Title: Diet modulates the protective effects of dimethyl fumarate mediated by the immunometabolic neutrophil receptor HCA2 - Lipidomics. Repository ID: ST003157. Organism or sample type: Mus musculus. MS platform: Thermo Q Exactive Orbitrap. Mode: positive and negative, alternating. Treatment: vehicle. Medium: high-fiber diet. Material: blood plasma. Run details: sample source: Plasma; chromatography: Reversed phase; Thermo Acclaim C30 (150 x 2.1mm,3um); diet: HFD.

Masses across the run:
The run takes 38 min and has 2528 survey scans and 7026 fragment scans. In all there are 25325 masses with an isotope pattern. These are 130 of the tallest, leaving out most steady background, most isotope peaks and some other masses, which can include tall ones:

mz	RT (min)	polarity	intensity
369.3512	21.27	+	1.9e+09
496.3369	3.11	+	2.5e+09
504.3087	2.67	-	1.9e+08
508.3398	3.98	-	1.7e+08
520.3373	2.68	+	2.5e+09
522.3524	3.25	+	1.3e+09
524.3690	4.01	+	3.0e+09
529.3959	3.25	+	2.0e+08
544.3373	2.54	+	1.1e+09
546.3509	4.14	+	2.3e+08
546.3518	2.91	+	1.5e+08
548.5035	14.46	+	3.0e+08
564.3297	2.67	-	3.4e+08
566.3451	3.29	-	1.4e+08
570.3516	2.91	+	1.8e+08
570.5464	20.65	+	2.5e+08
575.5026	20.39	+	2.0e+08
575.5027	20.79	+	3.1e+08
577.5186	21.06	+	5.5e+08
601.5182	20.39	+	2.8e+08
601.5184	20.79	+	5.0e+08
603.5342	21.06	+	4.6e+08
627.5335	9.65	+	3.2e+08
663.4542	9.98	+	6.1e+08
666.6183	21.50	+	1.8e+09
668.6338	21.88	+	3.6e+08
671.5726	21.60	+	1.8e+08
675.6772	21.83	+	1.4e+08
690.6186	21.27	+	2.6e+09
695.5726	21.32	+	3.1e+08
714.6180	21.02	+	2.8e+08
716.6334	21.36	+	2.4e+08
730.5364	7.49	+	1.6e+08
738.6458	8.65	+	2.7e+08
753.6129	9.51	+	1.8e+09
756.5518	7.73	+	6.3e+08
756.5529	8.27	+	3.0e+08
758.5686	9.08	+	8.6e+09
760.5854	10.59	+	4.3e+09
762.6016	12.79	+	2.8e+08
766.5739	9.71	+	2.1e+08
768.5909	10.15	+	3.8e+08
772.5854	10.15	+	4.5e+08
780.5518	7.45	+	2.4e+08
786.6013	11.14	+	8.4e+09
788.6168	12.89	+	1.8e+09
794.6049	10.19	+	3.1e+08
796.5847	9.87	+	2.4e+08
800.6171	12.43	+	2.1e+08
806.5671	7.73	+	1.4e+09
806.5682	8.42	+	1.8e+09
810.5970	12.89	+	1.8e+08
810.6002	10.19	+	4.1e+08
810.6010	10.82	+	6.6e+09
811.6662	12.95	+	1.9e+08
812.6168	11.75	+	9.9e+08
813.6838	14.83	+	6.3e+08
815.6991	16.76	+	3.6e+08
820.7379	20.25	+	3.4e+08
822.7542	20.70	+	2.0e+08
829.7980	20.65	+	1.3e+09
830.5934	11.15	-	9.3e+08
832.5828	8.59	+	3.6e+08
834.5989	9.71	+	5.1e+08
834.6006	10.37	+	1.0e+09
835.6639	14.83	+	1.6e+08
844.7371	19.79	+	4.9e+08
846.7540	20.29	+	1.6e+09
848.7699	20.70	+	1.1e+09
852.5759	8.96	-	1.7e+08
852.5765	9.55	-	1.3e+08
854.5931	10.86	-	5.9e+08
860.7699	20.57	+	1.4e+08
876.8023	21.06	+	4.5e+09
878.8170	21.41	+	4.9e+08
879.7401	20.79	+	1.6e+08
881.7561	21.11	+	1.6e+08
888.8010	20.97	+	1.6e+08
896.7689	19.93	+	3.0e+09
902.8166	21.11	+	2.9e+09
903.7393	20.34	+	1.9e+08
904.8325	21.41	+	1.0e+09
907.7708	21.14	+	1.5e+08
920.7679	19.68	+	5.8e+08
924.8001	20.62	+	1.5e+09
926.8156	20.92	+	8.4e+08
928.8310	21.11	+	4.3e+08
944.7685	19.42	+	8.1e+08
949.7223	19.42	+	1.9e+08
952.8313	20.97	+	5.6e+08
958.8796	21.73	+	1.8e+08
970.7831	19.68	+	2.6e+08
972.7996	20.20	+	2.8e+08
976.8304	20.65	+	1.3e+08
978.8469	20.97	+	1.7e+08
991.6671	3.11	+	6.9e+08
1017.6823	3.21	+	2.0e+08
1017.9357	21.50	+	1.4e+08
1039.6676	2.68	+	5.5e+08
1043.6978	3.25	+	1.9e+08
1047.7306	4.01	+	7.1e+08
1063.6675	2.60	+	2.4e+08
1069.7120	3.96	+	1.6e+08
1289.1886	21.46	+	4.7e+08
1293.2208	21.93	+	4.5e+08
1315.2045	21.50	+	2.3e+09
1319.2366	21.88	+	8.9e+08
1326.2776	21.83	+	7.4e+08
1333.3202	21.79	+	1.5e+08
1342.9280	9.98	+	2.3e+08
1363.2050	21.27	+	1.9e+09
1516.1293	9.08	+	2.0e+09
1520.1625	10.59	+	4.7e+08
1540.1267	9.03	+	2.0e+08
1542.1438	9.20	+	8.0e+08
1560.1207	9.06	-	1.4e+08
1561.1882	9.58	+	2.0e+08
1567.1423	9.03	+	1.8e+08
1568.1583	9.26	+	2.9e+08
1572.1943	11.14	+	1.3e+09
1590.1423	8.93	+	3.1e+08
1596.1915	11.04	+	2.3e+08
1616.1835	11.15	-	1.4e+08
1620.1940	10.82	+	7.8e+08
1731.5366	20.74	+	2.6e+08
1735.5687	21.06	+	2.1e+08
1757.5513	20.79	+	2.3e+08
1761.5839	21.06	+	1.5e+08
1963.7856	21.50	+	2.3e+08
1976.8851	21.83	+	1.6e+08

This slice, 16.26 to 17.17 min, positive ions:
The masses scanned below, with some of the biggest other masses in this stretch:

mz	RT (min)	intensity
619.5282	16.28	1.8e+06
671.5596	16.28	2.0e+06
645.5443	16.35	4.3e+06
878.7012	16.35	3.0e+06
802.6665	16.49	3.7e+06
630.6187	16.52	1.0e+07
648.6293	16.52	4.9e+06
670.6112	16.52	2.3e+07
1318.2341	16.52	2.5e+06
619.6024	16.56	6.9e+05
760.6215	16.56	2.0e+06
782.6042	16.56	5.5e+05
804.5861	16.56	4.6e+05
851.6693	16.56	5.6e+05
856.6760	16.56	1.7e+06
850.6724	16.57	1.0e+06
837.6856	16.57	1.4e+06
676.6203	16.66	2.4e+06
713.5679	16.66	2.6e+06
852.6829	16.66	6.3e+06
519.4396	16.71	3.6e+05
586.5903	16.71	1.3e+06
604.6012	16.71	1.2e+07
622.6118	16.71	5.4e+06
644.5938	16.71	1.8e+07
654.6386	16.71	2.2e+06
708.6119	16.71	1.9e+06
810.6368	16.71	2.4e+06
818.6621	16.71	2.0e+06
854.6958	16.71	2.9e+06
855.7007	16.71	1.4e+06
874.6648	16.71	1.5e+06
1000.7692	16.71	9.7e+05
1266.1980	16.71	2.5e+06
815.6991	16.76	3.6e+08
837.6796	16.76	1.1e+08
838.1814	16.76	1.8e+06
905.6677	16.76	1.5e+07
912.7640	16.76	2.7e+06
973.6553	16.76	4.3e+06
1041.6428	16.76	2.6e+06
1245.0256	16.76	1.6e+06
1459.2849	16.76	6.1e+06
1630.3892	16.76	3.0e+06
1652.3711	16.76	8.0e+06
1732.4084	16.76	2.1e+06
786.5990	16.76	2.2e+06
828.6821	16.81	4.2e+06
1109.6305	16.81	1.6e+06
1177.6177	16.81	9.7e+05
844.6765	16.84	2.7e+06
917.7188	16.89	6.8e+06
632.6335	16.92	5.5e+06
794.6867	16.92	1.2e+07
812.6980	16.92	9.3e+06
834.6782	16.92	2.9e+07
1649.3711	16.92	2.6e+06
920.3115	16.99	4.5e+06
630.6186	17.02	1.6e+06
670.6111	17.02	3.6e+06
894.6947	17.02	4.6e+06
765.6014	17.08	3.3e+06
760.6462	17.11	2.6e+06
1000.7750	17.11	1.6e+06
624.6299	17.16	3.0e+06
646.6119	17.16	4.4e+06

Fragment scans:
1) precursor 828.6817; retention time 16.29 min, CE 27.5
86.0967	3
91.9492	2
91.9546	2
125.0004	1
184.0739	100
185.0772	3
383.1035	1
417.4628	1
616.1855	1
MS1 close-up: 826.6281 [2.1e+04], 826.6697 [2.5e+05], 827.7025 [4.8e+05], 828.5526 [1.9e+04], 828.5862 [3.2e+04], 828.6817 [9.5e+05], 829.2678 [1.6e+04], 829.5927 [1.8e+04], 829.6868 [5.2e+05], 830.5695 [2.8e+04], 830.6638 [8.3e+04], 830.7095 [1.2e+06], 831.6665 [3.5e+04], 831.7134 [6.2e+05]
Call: Level 3: PC O-40:2 | C48H94NO7P | [M+H]+. Sum composition; the individual chains are not resolved.
Peaks: m/z 184.0739 C5H15NO4P+

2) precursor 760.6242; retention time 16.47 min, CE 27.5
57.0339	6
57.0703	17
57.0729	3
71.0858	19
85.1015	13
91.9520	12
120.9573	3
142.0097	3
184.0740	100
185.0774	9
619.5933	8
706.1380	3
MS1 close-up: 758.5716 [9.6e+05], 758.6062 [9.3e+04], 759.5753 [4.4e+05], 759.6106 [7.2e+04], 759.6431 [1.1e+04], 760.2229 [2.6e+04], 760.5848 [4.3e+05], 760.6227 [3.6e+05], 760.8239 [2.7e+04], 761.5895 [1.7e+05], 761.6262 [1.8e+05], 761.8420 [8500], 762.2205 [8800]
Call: [M+H]+ of PE O-38:1, C43H86NO7P. Estimated probability 0.95.
Peaks: m/z 57.0339 C3H5O+; m/z 57.0703 C4H9+; m/z 71.0858 C5H11+; m/z 85.1015 C6H13+; m/z 184.0740 C5H15NO4P+

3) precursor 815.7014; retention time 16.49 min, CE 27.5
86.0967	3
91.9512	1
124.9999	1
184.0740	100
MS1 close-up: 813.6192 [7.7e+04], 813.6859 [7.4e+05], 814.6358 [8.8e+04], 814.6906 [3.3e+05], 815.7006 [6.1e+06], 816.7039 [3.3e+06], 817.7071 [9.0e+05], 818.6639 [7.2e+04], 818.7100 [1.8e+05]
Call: Ion C47H96N2O6P+, likely [M+H]+ of C47H95N2O6P; structure open. Estimated probability 0.88.
Peaks: m/z 184.0740 C5H15NO4P+

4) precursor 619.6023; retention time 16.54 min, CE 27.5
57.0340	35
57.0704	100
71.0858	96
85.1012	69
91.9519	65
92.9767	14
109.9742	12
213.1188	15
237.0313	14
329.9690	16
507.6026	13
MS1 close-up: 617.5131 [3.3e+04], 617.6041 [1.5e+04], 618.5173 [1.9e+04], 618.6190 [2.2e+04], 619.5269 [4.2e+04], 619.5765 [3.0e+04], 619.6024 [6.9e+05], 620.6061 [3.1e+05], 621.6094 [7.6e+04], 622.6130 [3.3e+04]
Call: Formula candidates: C41H79O3+ 0.61. Top candidate: [M+H]+ of C41H78O3. Under C41H79O3+: peaks explained: 85.1012 C6H13+, 71.0858 C5H11+, 57.0704 C4H9+, 57.0340 C3H5O+.

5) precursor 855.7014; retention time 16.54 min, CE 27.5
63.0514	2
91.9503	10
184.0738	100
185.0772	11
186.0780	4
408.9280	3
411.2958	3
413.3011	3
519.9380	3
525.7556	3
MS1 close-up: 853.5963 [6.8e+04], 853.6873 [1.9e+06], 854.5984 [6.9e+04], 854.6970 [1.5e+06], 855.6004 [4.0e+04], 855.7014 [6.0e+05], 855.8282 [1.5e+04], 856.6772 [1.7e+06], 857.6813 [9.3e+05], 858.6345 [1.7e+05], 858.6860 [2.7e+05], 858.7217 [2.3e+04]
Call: Probably PC O-42:3, C50H96NO7P, as [M+H]+. The selected precursor is its M+1 isotope peak. Estimated probability 0.72.

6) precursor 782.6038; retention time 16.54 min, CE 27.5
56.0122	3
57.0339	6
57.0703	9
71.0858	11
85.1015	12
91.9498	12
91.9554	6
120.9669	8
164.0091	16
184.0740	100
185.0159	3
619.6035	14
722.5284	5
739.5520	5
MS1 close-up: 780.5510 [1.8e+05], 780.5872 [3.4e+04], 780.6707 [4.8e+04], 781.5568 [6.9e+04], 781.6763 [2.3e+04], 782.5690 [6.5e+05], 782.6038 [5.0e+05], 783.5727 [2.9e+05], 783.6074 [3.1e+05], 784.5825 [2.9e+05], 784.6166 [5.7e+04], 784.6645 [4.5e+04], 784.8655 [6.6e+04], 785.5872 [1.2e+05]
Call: Appears at about the same time as scan 2, and the two masses fit one molecule, C43H86NO7P, as [M+H]+ there and [M+Na]+ here. The ion is then C43H86NNaO7P+.
Peaks: m/z 57.0339 C3H5O+; m/z 57.0703 C4H9+; m/z 71.0858 C5H11+; m/z 85.1015 C6H13+; m/z 164.0091 C2H8NNaO4P+

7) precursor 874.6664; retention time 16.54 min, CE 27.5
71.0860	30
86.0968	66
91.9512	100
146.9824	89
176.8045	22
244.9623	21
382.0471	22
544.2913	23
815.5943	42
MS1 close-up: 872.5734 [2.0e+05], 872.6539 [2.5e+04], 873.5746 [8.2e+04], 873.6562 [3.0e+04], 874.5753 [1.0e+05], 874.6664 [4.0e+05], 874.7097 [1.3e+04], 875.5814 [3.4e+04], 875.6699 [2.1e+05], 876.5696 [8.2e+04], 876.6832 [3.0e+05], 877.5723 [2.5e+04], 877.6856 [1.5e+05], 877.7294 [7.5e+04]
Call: Tentative composition C50H94NNaO7P+. This scan alone may not settle the call. Estimated probability 0.76.
Peaks: m/z 71.0860 C5H11+; m/z 86.0968 C5H12N+; m/z 146.9824 C2H5NaO4P+; m/z 815.5943 C47H85NaO7P+ (C3H9N lost)

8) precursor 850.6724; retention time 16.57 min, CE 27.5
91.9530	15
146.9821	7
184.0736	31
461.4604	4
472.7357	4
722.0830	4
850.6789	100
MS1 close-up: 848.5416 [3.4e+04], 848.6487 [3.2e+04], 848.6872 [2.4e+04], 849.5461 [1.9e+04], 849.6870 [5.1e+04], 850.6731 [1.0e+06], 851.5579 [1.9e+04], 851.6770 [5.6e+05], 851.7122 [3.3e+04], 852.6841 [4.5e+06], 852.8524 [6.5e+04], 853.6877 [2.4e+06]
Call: A weak lead: PC O-42:5, C50H92NO7P, [M+H]+. This scan alone may not settle the call. Estimated probability 0.67.
Peaks: m/z 184.0736 C5H15NO4P+; m/z 850.6789 C50H93NO7P+ (precursor)

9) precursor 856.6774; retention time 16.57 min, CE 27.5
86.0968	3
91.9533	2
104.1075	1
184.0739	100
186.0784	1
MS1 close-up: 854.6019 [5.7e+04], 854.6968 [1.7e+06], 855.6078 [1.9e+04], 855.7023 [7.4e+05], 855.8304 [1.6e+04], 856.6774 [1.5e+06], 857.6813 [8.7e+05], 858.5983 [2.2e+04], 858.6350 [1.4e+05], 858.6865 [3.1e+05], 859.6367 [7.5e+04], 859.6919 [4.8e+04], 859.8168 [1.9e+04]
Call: Tentative composition C49H95NO8P+. Estimated probability 0.79.
Peaks: m/z 184.0739 C5H15NO4P+

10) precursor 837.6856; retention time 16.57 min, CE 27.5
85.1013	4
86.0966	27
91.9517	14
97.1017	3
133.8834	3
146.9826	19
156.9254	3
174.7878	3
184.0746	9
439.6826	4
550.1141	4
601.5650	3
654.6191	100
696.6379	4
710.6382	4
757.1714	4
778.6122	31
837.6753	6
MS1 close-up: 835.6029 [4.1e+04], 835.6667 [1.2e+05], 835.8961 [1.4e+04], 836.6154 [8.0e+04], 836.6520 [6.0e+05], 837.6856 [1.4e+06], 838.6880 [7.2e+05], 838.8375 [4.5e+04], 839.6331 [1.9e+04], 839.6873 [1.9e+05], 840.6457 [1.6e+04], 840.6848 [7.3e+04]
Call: Probably SM 42:1;O2, C47H95N2O6P, as [M+Na]+. Estimated probability 0.81.
Peaks: m/z 86.0966 C5H12N+; m/z 146.9826 C2H5NaO4P+; m/z 696.6379 C41H88NNaO3P+; m/z 778.6122 C44H86NNaO6P+ (C3H9N lost); m/z 837.6753 C47H95N2NaO6P+ (precursor)

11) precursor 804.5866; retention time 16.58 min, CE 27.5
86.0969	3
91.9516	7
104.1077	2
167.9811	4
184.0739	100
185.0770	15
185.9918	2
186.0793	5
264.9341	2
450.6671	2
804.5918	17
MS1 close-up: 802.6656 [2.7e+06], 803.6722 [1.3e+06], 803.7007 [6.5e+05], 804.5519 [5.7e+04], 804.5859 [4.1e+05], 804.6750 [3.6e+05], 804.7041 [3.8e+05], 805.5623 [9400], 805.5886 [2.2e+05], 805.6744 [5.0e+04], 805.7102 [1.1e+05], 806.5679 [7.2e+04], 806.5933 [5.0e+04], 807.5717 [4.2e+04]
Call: Comes out with scan 2, and together they fit one molecule, C43H86NO7P, as [M+H]+ there and [M+2Na-H]+ here. Going by this scan only: The ion is C47H83NO7P+. Estimated probability 0.95. Class: Glycerophospholipids. This scan alone may not settle the call. The spectrum may be mixed.
Peaks: m/z 184.0739 C5H15NO4P+; m/z 804.5918 C47H83NO7P+ (precursor)

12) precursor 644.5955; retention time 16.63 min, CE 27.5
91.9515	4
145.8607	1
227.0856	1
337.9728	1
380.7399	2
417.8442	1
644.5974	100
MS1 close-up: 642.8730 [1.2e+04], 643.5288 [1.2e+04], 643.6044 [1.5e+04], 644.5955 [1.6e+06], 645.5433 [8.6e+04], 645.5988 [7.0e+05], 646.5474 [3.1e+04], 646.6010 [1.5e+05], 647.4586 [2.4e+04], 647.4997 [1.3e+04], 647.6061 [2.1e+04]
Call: Tentative composition C40H79NNaO3+. Another ion of the same compound would help confirm this.

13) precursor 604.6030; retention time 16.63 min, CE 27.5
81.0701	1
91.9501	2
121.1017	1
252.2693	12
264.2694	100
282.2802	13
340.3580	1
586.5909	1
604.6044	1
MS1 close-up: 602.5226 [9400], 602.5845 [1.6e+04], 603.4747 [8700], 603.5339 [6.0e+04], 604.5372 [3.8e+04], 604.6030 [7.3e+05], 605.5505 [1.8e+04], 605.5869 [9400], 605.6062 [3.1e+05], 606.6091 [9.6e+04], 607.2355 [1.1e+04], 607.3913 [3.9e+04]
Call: Cer 18:1;O2/22:0, C40H79NO3, [M+H-H2O]+; ceramide by its class-specific fragments.
Peaks: m/z 252.2693 C17H34N+; m/z 264.2694 C18H34N+; m/z 282.2802 C18H36NO+; m/z 604.6044 C40H78NO2+ (precursor)

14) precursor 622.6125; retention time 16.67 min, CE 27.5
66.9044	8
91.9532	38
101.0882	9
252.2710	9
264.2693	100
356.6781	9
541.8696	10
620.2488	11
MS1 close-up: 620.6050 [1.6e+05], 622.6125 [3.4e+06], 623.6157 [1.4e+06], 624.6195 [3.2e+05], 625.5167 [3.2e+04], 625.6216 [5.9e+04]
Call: Elutes with scan 12, and together they fit one molecule, C40H79NO3, as [M+Na]+ there and [M+H]+ here. Probably Cer 40:1;O2, C40H79NO3, as [M+H]+. Estimated probability 0.76.
Peaks: m/z 252.2710 C17H34N+; m/z 264.2693 C18H34N+

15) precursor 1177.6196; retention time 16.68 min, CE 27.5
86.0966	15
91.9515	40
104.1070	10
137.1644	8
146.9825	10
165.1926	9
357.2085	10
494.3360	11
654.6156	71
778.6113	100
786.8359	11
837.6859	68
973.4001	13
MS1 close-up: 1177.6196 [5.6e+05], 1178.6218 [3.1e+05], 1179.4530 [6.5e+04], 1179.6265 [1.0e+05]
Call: Small ions: 104.1070 C5H14NO+, 86.0966 C5H12N+.

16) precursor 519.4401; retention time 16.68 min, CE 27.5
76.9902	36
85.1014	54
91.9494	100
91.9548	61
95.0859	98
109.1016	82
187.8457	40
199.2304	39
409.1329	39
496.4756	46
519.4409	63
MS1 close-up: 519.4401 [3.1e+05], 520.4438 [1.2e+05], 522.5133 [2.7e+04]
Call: Tentative composition C33H59O4+. This scan alone may not settle the call. Much of the strong signal is not assigned to this ion.

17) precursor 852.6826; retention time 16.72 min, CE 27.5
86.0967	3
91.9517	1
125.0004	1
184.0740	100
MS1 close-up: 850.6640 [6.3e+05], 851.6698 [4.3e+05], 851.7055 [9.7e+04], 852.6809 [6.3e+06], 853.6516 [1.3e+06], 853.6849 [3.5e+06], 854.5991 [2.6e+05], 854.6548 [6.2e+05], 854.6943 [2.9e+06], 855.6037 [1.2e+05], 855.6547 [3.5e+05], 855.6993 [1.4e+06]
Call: Probably PC O-42:4, C50H94NO7P, as [M+H]+. Estimated probability 0.89.
Peaks: m/z 184.0740 C5H15NO4P+

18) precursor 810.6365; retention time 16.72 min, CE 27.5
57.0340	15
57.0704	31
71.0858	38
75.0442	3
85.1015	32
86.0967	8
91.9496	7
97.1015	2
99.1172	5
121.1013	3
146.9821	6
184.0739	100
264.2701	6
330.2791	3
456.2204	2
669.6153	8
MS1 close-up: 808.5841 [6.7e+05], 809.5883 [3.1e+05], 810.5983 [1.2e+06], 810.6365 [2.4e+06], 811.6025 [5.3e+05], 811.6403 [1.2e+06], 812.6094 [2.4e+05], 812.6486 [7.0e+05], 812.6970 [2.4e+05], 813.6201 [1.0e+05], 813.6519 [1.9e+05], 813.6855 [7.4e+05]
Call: Tentative composition C47H89NO7P+. Estimated probability 0.72. Class: Glycerophospholipids.
Peaks: m/z 57.0340 C3H5O+; m/z 57.0704 C4H9+; m/z 71.0858 C5H11+; m/z 85.1015 C6H13+; m/z 86.0967 C5H12N+; m/z 99.1172 C7H15+; m/z 184.0739 C5H15NO4P+; m/z 264.2701 C18H34N+

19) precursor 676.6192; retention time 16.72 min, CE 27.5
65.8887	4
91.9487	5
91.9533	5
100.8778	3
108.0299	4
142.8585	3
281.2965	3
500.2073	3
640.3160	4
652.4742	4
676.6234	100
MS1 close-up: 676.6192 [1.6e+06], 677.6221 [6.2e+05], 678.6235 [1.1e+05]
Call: The ion is C41H83NNaO4+. Another ion of the same compound would help confirm this.

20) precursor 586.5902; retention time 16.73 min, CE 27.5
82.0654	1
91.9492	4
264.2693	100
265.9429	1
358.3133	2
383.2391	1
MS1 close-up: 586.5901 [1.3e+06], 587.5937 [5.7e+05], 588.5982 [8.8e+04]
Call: Ion C40H76NO+, likely [M+H-2H2O]+ of C40H79NO3; structure open. This scan alone may not settle the call. Estimated probability 0.80.
Peaks: m/z 264.2693 C18H34N+

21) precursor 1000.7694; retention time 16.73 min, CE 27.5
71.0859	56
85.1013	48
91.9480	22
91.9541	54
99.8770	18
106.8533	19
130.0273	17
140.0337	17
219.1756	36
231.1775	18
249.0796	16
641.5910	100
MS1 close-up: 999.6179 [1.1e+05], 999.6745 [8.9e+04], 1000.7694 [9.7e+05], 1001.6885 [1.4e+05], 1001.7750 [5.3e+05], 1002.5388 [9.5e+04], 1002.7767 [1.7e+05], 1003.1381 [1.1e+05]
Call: Small ions: 85.1013 C6H13+, 71.0859 C5H11+.

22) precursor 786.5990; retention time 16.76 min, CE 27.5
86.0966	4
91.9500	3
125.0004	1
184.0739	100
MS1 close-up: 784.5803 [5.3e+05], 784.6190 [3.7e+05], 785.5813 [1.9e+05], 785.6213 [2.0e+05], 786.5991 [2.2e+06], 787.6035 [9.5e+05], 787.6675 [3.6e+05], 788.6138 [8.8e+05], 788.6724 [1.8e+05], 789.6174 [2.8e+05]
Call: The ion is C44H85NO8P+. Estimated probability 1.00. Class: Glycerophospholipids.
Peaks: m/z 184.0739 C5H15NO4P+

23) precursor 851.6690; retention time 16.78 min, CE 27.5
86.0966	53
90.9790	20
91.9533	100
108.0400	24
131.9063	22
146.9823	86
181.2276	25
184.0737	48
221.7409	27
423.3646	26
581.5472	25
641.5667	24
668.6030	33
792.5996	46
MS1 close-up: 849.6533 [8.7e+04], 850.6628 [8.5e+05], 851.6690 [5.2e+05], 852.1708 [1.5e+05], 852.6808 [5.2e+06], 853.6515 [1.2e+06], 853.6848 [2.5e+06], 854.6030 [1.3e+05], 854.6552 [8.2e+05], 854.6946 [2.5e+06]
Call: Tentative composition C48H94NNaO7P+. The selected precursor is its M+1 isotope peak. Estimated probability 0.78.

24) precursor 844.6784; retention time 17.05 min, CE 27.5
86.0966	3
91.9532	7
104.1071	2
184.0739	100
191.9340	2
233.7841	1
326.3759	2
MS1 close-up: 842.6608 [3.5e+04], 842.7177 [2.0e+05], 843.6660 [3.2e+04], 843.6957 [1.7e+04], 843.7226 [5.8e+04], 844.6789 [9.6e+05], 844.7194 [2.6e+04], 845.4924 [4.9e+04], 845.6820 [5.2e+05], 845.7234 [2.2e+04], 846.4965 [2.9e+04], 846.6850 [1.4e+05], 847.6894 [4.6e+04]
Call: [M+H]+ of PC 40:1, C48H94NO8P (rule-based lipid annotation).
Peaks: m/z 184.0739 C5H15NO4P+

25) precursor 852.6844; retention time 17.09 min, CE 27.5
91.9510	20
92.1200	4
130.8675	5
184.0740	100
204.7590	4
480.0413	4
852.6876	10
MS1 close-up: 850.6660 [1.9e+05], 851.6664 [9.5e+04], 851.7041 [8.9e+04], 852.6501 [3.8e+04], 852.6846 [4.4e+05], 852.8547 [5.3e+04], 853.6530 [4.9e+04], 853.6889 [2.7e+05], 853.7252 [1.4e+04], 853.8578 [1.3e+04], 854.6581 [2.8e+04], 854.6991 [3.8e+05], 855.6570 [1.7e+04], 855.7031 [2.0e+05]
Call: [M+H]+ of PC O-42:4, C50H94NO7P (rule-based lipid annotation). Only the total of carbons and double bonds is known.
Peaks: m/z 184.0740 C5H15NO4P+; m/z 852.6876 C50H95NO7P+ (precursor)

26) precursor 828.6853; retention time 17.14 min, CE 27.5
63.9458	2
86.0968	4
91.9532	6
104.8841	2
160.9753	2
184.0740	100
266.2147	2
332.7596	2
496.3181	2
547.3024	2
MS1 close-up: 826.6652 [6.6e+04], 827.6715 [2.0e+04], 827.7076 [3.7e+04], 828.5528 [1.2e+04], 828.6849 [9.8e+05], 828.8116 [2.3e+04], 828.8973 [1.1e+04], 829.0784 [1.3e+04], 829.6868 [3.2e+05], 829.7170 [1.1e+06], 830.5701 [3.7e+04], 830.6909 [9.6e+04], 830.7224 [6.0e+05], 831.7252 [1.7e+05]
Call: Level 3: PC O-40:2 | C48H94NO7P | [M+H]+. Only the total of carbons and double bonds is known.
Peaks: m/z 184.0740 C5H15NO4P+

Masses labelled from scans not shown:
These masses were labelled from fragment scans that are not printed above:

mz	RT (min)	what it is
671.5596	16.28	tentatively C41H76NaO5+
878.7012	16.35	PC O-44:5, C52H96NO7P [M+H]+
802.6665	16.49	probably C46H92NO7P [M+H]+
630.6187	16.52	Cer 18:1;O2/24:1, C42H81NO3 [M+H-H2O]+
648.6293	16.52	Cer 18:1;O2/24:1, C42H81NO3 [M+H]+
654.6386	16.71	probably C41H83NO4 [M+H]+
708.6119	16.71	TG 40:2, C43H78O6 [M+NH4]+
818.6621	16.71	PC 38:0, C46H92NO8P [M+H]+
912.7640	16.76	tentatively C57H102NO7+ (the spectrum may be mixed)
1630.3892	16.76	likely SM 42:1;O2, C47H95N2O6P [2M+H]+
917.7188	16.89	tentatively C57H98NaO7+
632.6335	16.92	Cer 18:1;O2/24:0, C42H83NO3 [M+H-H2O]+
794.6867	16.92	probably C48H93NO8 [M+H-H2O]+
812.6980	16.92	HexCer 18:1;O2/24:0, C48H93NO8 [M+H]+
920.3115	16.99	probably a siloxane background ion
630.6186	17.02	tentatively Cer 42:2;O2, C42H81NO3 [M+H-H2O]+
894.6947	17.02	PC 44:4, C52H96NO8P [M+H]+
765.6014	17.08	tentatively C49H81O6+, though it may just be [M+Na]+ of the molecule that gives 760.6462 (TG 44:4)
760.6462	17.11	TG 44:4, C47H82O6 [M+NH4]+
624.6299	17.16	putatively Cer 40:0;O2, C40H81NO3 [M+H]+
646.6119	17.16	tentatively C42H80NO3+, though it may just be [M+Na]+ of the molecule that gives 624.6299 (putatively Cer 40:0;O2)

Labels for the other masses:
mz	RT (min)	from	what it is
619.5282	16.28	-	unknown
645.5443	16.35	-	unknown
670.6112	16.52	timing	probably [M+Na]+ of the molecule that gives 648.6293 (Cer 18:1;O2/24:1)
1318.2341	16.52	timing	probably [2M+Na]+ of the molecule that gives 648.6293 (Cer 18:1;O2/24:1)
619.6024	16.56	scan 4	unknown
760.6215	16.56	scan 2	PE O-38:1, C43H86NO7P [M+H]+
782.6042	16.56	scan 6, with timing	probably [M+Na]+ of the molecule that gives 760.6215 (PE O-38:1)
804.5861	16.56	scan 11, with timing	probably C47H83NO7P+ (the spectrum may be mixed), though it may just be [M+2Na-H]+ of the molecule that gives 760.6215 (PE O-38:1)
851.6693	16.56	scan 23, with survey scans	probably an isotope peak of 850.6656
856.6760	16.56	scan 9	tentatively C49H95NO8P+
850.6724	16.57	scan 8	tentatively PC O-42:5, C50H92NO7P [M+H]+
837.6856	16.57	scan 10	likely SM 42:1;O2, C47H95N2O6P [M+Na]+
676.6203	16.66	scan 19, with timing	probably [M+Na]+ of the molecule that gives 654.6386 (C41H83NO4)
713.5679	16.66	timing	probably [M+Na]+ of the molecule that gives 708.6119 (TG 40:2)
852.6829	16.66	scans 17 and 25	likely PC O-42:4, C50H94NO7P [M+H]+
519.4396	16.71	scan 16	tentatively C33H59O4+ (the spectrum may be mixed)
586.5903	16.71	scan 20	probably C40H79NO3 [M+H-2H2O]+
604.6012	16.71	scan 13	Cer 18:1;O2/22:0, C40H79NO3 [M+H-H2O]+
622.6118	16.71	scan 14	likely Cer 40:1;O2, C40H79NO3 [M+H]+
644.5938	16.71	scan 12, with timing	probably [M+Na]+ of the molecule that gives 622.6118 (likely Cer 40:1;O2)
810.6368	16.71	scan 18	tentatively C47H89NO7P+
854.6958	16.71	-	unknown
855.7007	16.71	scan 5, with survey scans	probably an isotope peak of 854.6958
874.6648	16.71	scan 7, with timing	probably [M+Na]+ of the molecule that gives 852.6829 (likely PC O-42:4)
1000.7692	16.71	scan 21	unknown
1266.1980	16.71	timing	probably [2M+Na]+ of the molecule that gives 622.6118 (likely Cer 40:1;O2)
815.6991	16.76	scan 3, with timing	probably [M+H]+ of the molecule that gives 1630.3892 (likely SM 42:1;O2)
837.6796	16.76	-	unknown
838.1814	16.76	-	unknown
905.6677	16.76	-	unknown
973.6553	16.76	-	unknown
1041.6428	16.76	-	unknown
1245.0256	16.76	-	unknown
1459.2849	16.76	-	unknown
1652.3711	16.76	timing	probably [2M+Na]+ of the molecule that gives 1630.3892 (likely SM 42:1;O2)
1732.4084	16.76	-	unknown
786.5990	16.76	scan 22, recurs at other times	C44H85NO8P+ (perhaps background, or a peak's tail)
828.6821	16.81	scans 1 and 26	PC O-40:2, C48H94NO7P [M+H]+
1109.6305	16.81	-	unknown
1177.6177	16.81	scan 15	unknown
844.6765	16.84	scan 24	PC 40:1, C48H94NO8P [M+H]+
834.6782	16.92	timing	probably [M+Na]+ of the molecule that gives 812.6980 (HexCer 18:1;O2/24:0)
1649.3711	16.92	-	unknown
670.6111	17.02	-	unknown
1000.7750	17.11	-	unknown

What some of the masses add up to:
- At 16.52 min, 3 masses probably come from one molecule, Cer 18:1;O2/24:1 (C42H81NO3): 648.6293 [M+H]+, 670.6112 [M+Na]+ and 1318.2341 [2M+Na]+.
- At 16.56 min, 2 masses probably come from one molecule, PE O-38:1 (C43H86NO7P): 760.6215 [M+H]+ and 782.6042 [M+Na]+.
- At 16.66 min, 2 masses probably come from one molecule, likely PC O-42:4 (C50H94NO7P): 852.6829 [M+H]+ and 874.6648 [M+Na]+.
- At 16.71 min, 3 masses probably come from one molecule, likely Cer 40:1;O2 (C40H79NO3): 622.6118 [M+H]+, 644.5938 [M+Na]+ and 1266.1980 [2M+Na]+.
- At 16.71 min, 2 masses probably come from one molecule, TG 40:2 (C43H78O6): 708.6119 [M+NH4]+ and 713.5679 [M+Na]+.
- At 16.71 min, 2 masses probably come from one molecule, C41H83NO4: 654.6386 [M+H]+ and 676.6203 [M+Na]+.
- At 16.76 min, 3 masses probably come from one molecule, likely SM 42:1;O2 (C47H95N2O6P): 1630.3892 [2M+H]+, 815.6991 [M+H]+ and 1652.3711 [2M+Na]+.
- At 16.92 min, 2 masses probably come from one molecule, HexCer 18:1;O2/24:0 (C48H93NO8): 812.6980 [M+H]+ and 834.6782 [M+Na]+.